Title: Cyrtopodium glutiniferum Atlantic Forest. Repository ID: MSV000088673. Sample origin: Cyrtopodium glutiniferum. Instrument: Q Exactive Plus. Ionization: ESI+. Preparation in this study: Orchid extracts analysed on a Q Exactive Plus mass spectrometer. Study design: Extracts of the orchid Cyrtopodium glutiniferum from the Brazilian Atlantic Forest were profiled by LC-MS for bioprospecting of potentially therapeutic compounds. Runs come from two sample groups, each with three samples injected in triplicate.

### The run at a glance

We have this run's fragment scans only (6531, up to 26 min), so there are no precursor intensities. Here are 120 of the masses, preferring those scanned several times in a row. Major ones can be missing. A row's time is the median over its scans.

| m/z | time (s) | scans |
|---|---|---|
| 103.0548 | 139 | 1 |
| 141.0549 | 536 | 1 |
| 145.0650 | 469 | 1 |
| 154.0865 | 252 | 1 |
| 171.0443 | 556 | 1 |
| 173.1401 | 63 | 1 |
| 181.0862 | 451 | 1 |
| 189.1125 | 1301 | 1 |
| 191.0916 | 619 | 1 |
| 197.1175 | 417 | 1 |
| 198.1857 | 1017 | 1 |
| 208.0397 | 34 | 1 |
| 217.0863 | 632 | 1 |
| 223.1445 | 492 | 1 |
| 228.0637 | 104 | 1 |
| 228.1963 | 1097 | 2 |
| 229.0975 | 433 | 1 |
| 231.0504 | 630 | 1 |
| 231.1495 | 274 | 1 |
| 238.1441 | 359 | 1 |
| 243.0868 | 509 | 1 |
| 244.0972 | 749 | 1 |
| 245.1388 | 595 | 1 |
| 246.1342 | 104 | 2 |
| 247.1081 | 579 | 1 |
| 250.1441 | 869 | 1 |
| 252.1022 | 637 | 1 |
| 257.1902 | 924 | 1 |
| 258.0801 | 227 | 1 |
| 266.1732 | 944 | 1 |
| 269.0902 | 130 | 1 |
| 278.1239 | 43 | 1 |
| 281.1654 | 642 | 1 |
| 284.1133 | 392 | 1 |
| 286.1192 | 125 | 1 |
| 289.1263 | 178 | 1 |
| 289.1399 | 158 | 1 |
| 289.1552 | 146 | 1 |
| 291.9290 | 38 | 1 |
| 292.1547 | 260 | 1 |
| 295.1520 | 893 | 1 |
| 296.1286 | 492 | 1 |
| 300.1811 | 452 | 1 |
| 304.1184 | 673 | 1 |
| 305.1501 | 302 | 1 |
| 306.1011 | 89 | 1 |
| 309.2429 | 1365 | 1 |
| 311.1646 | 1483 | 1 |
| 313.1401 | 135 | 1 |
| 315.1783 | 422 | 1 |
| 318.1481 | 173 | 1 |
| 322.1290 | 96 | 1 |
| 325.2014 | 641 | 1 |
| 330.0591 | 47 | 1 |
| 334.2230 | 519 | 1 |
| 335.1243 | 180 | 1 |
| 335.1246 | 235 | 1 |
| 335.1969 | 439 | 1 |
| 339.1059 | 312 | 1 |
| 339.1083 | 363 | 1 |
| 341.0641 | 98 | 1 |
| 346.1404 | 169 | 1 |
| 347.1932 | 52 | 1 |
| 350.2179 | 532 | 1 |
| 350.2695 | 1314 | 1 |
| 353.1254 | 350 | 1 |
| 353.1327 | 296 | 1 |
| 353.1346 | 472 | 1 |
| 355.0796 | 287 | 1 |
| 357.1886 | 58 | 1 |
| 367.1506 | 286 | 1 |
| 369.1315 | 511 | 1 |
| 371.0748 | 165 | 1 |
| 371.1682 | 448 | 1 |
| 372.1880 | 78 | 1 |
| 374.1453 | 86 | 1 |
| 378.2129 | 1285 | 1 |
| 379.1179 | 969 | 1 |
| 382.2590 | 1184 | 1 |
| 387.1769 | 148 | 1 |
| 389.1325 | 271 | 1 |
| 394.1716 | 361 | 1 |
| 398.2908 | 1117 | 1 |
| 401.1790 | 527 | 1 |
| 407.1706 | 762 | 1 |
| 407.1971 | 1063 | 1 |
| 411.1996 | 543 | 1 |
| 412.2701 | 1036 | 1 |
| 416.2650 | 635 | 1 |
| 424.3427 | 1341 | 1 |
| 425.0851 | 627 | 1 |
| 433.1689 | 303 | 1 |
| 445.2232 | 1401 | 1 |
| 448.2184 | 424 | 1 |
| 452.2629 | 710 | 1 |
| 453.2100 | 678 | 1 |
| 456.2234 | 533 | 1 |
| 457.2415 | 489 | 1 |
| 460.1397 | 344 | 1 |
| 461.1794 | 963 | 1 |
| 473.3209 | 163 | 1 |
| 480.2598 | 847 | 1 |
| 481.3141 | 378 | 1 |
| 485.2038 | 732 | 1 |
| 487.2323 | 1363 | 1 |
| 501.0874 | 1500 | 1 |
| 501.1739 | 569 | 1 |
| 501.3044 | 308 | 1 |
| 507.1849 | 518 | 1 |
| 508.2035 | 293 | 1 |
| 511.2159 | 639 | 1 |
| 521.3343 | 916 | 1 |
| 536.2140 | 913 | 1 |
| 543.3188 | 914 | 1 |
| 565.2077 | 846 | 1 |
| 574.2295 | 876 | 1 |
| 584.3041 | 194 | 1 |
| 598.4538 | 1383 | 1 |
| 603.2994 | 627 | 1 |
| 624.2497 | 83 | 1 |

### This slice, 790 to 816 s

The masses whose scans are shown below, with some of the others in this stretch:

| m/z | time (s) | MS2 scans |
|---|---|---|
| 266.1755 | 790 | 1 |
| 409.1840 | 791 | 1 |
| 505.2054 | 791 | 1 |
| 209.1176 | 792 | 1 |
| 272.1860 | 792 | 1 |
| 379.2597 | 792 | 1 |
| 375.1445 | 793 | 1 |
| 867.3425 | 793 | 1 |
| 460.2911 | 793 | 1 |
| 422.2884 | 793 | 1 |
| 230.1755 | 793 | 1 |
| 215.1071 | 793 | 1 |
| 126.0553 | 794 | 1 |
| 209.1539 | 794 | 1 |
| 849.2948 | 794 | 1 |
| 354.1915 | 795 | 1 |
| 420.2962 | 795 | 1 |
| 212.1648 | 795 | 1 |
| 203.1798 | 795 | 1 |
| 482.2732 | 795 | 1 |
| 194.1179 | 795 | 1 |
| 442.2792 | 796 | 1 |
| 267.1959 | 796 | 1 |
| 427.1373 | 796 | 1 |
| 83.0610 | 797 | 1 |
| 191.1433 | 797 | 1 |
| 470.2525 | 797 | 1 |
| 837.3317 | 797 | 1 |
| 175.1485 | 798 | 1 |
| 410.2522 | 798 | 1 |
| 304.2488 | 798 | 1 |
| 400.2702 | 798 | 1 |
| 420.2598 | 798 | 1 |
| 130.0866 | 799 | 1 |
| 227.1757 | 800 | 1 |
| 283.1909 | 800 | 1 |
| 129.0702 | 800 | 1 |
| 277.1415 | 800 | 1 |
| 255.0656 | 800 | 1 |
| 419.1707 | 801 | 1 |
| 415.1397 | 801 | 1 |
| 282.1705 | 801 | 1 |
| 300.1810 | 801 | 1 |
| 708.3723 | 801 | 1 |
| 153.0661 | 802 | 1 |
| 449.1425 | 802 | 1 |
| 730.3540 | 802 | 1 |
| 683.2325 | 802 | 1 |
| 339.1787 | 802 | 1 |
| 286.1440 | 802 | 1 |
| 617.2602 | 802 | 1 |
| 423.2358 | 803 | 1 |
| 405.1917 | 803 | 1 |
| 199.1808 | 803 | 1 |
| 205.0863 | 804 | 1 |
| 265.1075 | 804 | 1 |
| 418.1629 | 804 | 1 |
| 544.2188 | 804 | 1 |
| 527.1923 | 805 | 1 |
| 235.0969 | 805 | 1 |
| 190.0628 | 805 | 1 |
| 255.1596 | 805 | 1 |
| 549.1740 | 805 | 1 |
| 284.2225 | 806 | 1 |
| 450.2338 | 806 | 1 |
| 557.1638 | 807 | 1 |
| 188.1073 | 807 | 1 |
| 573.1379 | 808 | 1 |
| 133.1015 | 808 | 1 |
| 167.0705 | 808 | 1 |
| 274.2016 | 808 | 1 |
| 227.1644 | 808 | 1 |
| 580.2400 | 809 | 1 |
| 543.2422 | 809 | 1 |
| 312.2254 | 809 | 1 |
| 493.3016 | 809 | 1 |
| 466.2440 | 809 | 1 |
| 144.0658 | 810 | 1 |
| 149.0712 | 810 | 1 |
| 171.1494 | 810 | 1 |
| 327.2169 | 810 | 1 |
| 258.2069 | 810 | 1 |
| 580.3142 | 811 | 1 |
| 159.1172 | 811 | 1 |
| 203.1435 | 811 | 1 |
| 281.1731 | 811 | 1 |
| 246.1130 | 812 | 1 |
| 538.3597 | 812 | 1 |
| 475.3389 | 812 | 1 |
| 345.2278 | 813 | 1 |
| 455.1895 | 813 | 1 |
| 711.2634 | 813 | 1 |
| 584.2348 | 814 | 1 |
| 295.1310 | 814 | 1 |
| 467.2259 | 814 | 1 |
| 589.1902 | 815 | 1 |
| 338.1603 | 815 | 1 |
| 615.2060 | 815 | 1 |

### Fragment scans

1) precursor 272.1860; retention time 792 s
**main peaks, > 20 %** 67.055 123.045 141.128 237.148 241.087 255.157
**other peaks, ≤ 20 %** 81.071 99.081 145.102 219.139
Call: Likely formula C14H22O4 ([M+NH4]+, ion C14H26NO4+). Confidence 0.79.

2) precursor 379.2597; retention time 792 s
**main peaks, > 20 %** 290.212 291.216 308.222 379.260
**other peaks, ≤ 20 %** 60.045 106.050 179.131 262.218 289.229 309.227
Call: Likely formula C21H34N2O4 ([M+H]+, ion C21H35N2O4+). Confidence 0.71.

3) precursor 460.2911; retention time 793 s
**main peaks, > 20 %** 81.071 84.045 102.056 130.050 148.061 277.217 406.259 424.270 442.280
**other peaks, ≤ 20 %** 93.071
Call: Precursor loses 2 H2O to 424.270. Likely formula C23H41NO8 ([M+H]+, ion C23H42NO8+). Confidence 0.89. Class: Carboxylic acids and derivatives.

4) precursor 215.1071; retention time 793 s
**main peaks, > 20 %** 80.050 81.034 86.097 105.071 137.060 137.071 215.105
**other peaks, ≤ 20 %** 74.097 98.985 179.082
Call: Precursor loses C6H6 to 137.060. Fragments with one fitting formula: 105.071 C8H9+, 86.097 C5H12N+, 81.034 C5H5O+, 80.050 C5H6N+, 74.097 C4H12N+.

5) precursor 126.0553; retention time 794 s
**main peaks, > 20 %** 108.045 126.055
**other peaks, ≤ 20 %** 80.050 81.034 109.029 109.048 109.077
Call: The ion is C6H8NO2+. Confidence 1.00.

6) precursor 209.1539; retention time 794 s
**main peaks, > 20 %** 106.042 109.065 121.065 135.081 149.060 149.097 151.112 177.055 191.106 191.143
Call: Precursor loses H2O to 191.143. Likely formula C13H20O2 ([M+H]+, ion C13H21O2+). Confidence 0.73.

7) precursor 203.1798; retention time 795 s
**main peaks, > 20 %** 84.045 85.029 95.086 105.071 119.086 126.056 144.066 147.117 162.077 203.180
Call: Precursor loses C4H8 to 147.117. The ion is C15H23+.

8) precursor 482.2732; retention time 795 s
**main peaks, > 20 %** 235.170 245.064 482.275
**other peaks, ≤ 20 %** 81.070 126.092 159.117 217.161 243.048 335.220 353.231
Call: Appears at about the same time as scan 3, and the two masses fit one molecule, C23H41NO8, as [M+H]+ there and [M+Na]+ here. The ion is then C23H41NNaO8+.

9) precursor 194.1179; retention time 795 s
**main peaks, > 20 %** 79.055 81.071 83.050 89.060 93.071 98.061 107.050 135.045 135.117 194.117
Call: The ion is C11H16NO2+. Confidence 0.91.

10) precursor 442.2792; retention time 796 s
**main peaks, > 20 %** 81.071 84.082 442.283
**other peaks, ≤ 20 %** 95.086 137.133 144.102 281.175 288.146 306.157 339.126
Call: Fragments with one fitting formula: 144.102 C7H14NO2+, 137.133 C10H17+, 95.086 C7H11+, 84.082 C5H10N+, 81.071 C6H9+.

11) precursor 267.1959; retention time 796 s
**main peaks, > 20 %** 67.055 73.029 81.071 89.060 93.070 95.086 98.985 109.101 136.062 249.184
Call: Likely formula C16H26O3 ([M+H]+, ion C16H27O3+). Confidence 0.79.

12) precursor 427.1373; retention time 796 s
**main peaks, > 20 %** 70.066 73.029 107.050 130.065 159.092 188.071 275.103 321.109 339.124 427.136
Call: Fragments with one fitting formula: 159.092 C10H11N2+, 130.065 C9H8N+, 107.050 C7H7O+, 73.029 C3H5O2+, 70.066 C4H8N+.

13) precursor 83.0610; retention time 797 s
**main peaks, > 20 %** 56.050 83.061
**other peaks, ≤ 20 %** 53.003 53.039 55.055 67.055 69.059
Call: Precursor loses HCN to 56.050.

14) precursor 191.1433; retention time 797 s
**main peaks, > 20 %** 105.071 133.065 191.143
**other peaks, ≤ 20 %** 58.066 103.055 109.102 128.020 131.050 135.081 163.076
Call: The ion is C13H19O+. Confidence 1.00.

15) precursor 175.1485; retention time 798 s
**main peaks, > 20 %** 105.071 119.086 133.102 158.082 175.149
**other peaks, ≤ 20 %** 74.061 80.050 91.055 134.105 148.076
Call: The ion is C13H19+. Confidence 0.99.

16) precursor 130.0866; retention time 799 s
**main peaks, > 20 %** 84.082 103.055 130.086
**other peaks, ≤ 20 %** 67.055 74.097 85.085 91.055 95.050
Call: Likely formula C6H11NO2 ([M+H]+, ion C6H12NO2+). Confidence 0.91.

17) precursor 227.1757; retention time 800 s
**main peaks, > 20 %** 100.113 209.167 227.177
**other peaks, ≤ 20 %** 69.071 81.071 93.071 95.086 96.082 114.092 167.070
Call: Tentative composition C12H23N2O2+. Confidence 0.84.

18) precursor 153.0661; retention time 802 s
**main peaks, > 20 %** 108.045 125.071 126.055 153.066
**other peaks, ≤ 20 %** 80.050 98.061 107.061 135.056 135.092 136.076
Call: The ion is C7H9N2O2+. Confidence 0.99.

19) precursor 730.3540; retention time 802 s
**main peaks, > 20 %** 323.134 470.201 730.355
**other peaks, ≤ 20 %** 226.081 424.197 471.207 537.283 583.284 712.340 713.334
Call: Unassigned.

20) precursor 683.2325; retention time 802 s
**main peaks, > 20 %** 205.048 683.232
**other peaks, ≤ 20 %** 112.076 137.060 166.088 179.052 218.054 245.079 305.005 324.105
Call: Fragments with one fitting formula: 166.088 C9H12NO2+, 112.076 C6H10NO+.

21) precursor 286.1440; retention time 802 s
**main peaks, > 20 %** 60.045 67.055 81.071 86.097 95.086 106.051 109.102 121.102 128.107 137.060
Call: Tentative composition C17H20NO3+. Confidence 0.79.

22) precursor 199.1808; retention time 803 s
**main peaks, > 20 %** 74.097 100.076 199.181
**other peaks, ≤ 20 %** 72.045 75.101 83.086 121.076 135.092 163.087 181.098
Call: Likely formula C11H22N2O ([M+H]+, ion C11H23N2O+). Confidence 0.96. Class: Organic carbonic acids and derivatives.
Structure candidates for C11H22N2O [M+H]+, most likely first: 3-cyclohexyl-1,1-diethylurea, CCN(CC)C(=O)NC1CCCCC1 (0.17) | 3-(cyclopentylmethyl)-1,1-diethylurea, CCN(CC)C(=O)NCC1CCCC1 (0.05) | not listed (0.78)

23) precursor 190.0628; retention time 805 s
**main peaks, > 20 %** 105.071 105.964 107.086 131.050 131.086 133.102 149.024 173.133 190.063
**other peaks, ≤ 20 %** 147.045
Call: Fragments with one fitting formula: 149.024 C8H5O3+, 107.086 C8H11+.

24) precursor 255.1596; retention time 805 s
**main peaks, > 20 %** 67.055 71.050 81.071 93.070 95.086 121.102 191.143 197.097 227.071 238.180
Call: Likely formula C14H22O4 ([M+H]+, ion C14H23O4+). Confidence 0.92.

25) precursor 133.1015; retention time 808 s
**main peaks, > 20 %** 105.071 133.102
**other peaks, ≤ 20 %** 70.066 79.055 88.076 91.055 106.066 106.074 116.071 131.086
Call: The ion is C10H13+. Confidence 1.00. Class: Benzene and substituted derivatives.

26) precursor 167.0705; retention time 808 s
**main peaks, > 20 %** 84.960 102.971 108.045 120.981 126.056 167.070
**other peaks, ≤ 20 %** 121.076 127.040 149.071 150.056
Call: Tentative composition C9H11O3+. Much of the strong signal is not assigned to this ion.

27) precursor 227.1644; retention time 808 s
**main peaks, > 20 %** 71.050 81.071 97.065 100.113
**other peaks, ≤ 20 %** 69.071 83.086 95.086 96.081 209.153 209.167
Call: Likely formula C13H22O3 ([M+H]+, ion C13H23O3+). Confidence 0.81.

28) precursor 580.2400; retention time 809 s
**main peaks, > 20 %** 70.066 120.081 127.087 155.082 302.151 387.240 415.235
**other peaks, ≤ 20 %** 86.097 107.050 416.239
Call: Fragments with one fitting formula: 155.082 C7H11N2O2+, 127.087 C6H11N2O+, 120.081 C8H10N+, 107.050 C7H7O+, 86.097 C5H12N+.

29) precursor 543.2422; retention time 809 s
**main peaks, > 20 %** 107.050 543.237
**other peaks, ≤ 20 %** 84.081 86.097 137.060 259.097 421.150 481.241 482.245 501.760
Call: Fragments with one fitting formula: 137.060 C8H9O2+, 107.050 C7H7O+, 86.097 C5H12N+, 84.081 C5H10N+.

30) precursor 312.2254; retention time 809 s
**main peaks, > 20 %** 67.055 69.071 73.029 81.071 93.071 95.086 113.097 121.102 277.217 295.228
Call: Fragments with one fitting formula: 113.097 C7H13O+, 95.086 C7H11+, 93.071 C7H9+, 81.071 C6H9+, 73.029 C3H5O2+.

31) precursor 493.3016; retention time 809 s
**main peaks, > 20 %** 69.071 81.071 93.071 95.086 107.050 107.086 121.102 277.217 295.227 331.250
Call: Precursor loses C6H10O5 to 331.250. Likely formula C24H44O10 ([M+H]+, ion C24H45O10+). Confidence 0.83.

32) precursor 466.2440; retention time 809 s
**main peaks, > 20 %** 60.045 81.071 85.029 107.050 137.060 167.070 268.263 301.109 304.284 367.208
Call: Tentative composition C24H36NO8+. This scan alone may not settle the call. Confidence 0.79.

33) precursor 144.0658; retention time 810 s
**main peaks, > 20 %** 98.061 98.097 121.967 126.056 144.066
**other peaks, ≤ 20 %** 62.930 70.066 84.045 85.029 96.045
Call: Precursor loses H2O to 126.056, CH2O2 to 98.061, C2H4O2 to 84.045, C2H2O3 to 70.066. The ion is C6H10NO3+. Confidence 1.00.

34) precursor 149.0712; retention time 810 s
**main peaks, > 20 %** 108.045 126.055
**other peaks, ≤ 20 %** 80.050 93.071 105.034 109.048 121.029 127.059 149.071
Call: Tentative composition C8H9N2O+.

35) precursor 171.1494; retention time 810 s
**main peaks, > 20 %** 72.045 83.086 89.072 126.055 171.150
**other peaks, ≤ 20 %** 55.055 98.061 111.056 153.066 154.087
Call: Likely formula C9H18N2O ([M+H]+, ion C9H19N2O+). Confidence 0.95.
Structure candidates for C9H18N2O [M+H]+, most likely first: 3-Cyclohexyl-1,1-dimethylurea, CN(C)C(=O)NC1CCCCC1 (0.20) | not listed (0.80)

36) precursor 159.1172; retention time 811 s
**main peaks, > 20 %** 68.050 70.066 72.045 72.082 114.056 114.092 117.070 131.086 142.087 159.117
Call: Precursor loses C2H4 to 131.086, C3H6 to 117.070. Fragments with one fitting formula: 131.086 C10H11+, 117.070 C9H9+.

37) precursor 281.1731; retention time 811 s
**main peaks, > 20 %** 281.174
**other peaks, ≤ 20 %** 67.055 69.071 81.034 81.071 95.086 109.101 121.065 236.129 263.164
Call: Precursor loses H2O to 263.164. Tentative composition C14H26NaO4+. This spectrum alone may not be enough to confirm it. Confidence 0.63.

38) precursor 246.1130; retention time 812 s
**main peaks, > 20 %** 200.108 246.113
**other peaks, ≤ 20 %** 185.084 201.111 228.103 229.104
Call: The ion is C14H16NO3+. Confidence 1.00.

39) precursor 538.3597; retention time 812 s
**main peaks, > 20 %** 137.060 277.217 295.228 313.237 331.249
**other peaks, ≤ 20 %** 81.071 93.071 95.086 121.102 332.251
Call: Fragments with one fitting formula: 121.102 C9H13+, 95.086 C7H11+, 93.071 C7H9+, 81.071 C6H9+.

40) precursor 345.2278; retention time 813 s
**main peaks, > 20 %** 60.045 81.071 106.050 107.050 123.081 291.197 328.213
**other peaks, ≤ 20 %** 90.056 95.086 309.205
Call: Precursor loses 3 H2O to 291.197. Likely formula C18H32O6 ([M+H]+, ion C18H33O6+). Confidence 0.77.

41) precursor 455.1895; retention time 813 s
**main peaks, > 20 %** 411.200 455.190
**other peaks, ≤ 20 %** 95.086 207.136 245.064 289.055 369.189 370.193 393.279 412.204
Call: Precursor loses CO2 to 411.200, C3H2O3 to 369.189. Likely formula C20H32O10 ([M+Na]+, ion C20H32NaO10+). Confidence 0.87.

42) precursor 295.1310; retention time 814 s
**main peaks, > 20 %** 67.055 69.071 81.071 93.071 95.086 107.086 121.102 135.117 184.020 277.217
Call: Fragments with one fitting formula: 121.102 C9H13+, 107.086 C8H11+, 95.086 C7H11+, 93.071 C7H9+, 81.071 C6H9+.

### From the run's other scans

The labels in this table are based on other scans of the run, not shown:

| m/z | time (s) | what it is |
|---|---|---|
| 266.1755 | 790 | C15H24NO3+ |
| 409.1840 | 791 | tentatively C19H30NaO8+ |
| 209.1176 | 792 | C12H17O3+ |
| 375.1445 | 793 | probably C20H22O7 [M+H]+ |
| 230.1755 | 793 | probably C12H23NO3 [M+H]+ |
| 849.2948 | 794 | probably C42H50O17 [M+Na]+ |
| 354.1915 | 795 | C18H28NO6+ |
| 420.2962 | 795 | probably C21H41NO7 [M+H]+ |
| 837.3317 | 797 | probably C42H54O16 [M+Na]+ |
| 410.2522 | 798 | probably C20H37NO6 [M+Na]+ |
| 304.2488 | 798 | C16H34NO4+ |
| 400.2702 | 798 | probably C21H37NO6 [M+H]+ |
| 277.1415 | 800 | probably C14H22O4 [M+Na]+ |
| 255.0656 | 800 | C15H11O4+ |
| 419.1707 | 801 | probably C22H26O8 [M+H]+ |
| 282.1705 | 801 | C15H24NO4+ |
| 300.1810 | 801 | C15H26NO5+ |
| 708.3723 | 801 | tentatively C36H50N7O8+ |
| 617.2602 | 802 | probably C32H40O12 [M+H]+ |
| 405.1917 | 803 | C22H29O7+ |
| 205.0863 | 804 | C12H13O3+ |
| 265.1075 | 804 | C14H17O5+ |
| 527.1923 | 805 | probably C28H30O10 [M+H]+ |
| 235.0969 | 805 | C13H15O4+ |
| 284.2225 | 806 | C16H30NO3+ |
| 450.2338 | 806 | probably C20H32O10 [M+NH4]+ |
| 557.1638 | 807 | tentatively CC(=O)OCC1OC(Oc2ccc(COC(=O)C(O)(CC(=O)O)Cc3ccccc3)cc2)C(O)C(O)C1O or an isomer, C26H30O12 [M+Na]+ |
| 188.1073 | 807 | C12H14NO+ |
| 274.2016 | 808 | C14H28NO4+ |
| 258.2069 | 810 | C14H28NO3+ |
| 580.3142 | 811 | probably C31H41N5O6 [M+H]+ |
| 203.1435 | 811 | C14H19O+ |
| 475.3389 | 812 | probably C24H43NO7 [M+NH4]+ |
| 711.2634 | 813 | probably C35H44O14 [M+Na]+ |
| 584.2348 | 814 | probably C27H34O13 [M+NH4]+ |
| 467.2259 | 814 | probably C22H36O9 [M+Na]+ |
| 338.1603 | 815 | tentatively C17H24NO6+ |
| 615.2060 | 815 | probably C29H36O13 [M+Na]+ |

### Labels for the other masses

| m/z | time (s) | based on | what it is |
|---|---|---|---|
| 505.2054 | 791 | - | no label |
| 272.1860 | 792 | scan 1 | probably C14H22O4 [M+NH4]+ |
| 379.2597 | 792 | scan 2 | probably C21H34N2O4 [M+H]+ |
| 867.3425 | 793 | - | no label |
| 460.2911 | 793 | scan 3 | probably C23H41NO8 [M+H]+ |
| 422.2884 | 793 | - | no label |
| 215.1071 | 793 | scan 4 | no label |
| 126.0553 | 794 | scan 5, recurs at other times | C6H8NO2+ (perhaps background, or a peak's tail) |
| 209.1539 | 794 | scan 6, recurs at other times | probably C13H20O2 [M+H]+ (perhaps background, or a peak's tail) |
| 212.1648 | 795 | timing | probably [M+H-H2O]+ of the molecule that gives 230.1755 (C12H23NO3) |
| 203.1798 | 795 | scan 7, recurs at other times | probably C15H23+ (perhaps background, or a peak's tail) |
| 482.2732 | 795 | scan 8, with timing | probably [M+Na]+ of the molecule that gives 460.2911 (C23H41NO8) |
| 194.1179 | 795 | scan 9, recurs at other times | C11H16NO2+ (perhaps background, or a peak's tail) |
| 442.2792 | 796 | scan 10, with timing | probably [M+Na]+ of the molecule that gives 420.2962 (C21H41NO7) |
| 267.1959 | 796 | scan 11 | probably C16H26O3 [M+H]+ |
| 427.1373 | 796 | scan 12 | no label |
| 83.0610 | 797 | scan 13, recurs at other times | no label (perhaps background, or a peak's tail) |
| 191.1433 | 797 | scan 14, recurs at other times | C13H19O+ (perhaps background, or a peak's tail) |
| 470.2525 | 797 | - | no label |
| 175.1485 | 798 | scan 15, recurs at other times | C13H19+ (perhaps background, or a peak's tail) |
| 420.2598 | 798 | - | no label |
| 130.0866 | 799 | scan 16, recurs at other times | probably C6H11NO2 [M+H]+ (perhaps background, or a peak's tail) |
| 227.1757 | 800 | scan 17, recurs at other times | tentatively C12H23N2O2+ (perhaps background, or a peak's tail) |
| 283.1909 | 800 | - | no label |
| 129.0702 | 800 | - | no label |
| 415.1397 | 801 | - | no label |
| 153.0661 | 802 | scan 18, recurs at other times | C7H9N2O2+ (perhaps background, or a peak's tail) |
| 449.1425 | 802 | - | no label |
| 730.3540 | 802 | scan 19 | no label |
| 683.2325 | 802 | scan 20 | no label |
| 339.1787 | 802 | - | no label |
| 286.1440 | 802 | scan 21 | tentatively C17H20NO3+ |
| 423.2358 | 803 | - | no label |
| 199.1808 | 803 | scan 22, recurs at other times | probably C11H22N2O [M+H]+ (perhaps background, or a peak's tail) |
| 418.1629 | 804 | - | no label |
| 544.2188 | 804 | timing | probably [M+NH4]+ of the molecule that gives 527.1923 (C28H30O10) |
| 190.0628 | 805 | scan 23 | no label |
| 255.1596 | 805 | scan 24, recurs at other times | probably C14H22O4 [M+H]+ (perhaps background, or a peak's tail) |
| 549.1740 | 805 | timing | probably [M+Na]+ of the molecule that gives 527.1923 (C28H30O10) |
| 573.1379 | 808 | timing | probably [M+K]+ of the molecule that gives 557.1638 (C26H30O12) |
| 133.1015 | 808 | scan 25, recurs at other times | C10H13+ (perhaps background, or a peak's tail) |
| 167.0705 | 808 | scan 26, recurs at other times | tentatively C9H11O3+ (the spectrum may be mixed) (perhaps background, or a peak's tail) |
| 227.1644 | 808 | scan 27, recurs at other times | probably C13H22O3 [M+H]+ (perhaps background, or a peak's tail) |
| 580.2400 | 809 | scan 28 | no label |
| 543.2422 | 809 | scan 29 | no label |
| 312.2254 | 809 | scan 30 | no label |
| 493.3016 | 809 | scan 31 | probably C24H44O10 [M+H]+ |
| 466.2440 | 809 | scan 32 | tentatively C24H36NO8+ |
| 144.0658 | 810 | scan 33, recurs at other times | C6H10NO3+ (perhaps background, or a peak's tail) |
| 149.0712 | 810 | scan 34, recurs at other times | tentatively C8H9N2O+ (perhaps background, or a peak's tail) |
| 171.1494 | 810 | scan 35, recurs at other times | probably C9H18N2O [M+H]+ (perhaps background, or a peak's tail) |
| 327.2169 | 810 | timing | probably [M+H-H2O]+ of the molecule that gives 345.2278 (C18H32O6) |
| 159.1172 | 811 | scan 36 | no label |
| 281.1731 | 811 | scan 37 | tentatively C14H26NaO4+ |
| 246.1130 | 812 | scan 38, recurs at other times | C14H16NO3+ (perhaps background, or a peak's tail) |
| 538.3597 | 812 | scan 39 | no label |
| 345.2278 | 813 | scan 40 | probably C18H32O6 [M+H]+ |
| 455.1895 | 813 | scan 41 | probably C20H32O10 [M+Na]+ |
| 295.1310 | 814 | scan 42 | no label |
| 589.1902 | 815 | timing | probably [M+Na]+ of the molecule that gives 584.2348 (C27H34O13) |

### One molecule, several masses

- At 793 s, 2 masses probably come from one molecule, C23H41NO8: 460.2911 [M+H]+ and 482.2732 [M+Na]+.
- At 793 s, 2 masses probably come from one molecule, C12H23NO3: 230.1755 [M+H]+ and 212.1648 [M+H-H2O]+.
- At 795 s, 2 masses probably come from one molecule, C21H41NO7: 420.2962 [M+H]+ and 442.2792 [M+Na]+.
- At 805 s, 3 masses probably come from one molecule, C28H30O10: 527.1923 [M+H]+, 549.1740 [M+Na]+ and 544.2188 [M+NH4]+.
- At 807 s, 2 masses probably come from one molecule, tentatively CC(=O)OCC1OC(Oc2ccc(COC(=O)C(O)(CC(=O)O)Cc3ccccc3)cc2)C(O)C(O)C1O or an isomer (C26H30O12): 557.1638 [M+Na]+ and 573.1379 [M+K]+.
- At 813 s, 2 masses probably come from one molecule, C18H32O6: 345.2278 [M+H]+ and 327.2169 [M+H-H2O]+.
- At 814 s, 2 masses probably come from one molecule, C27H34O13: 584.2348 [M+NH4]+ and 589.1902 [M+Na]+.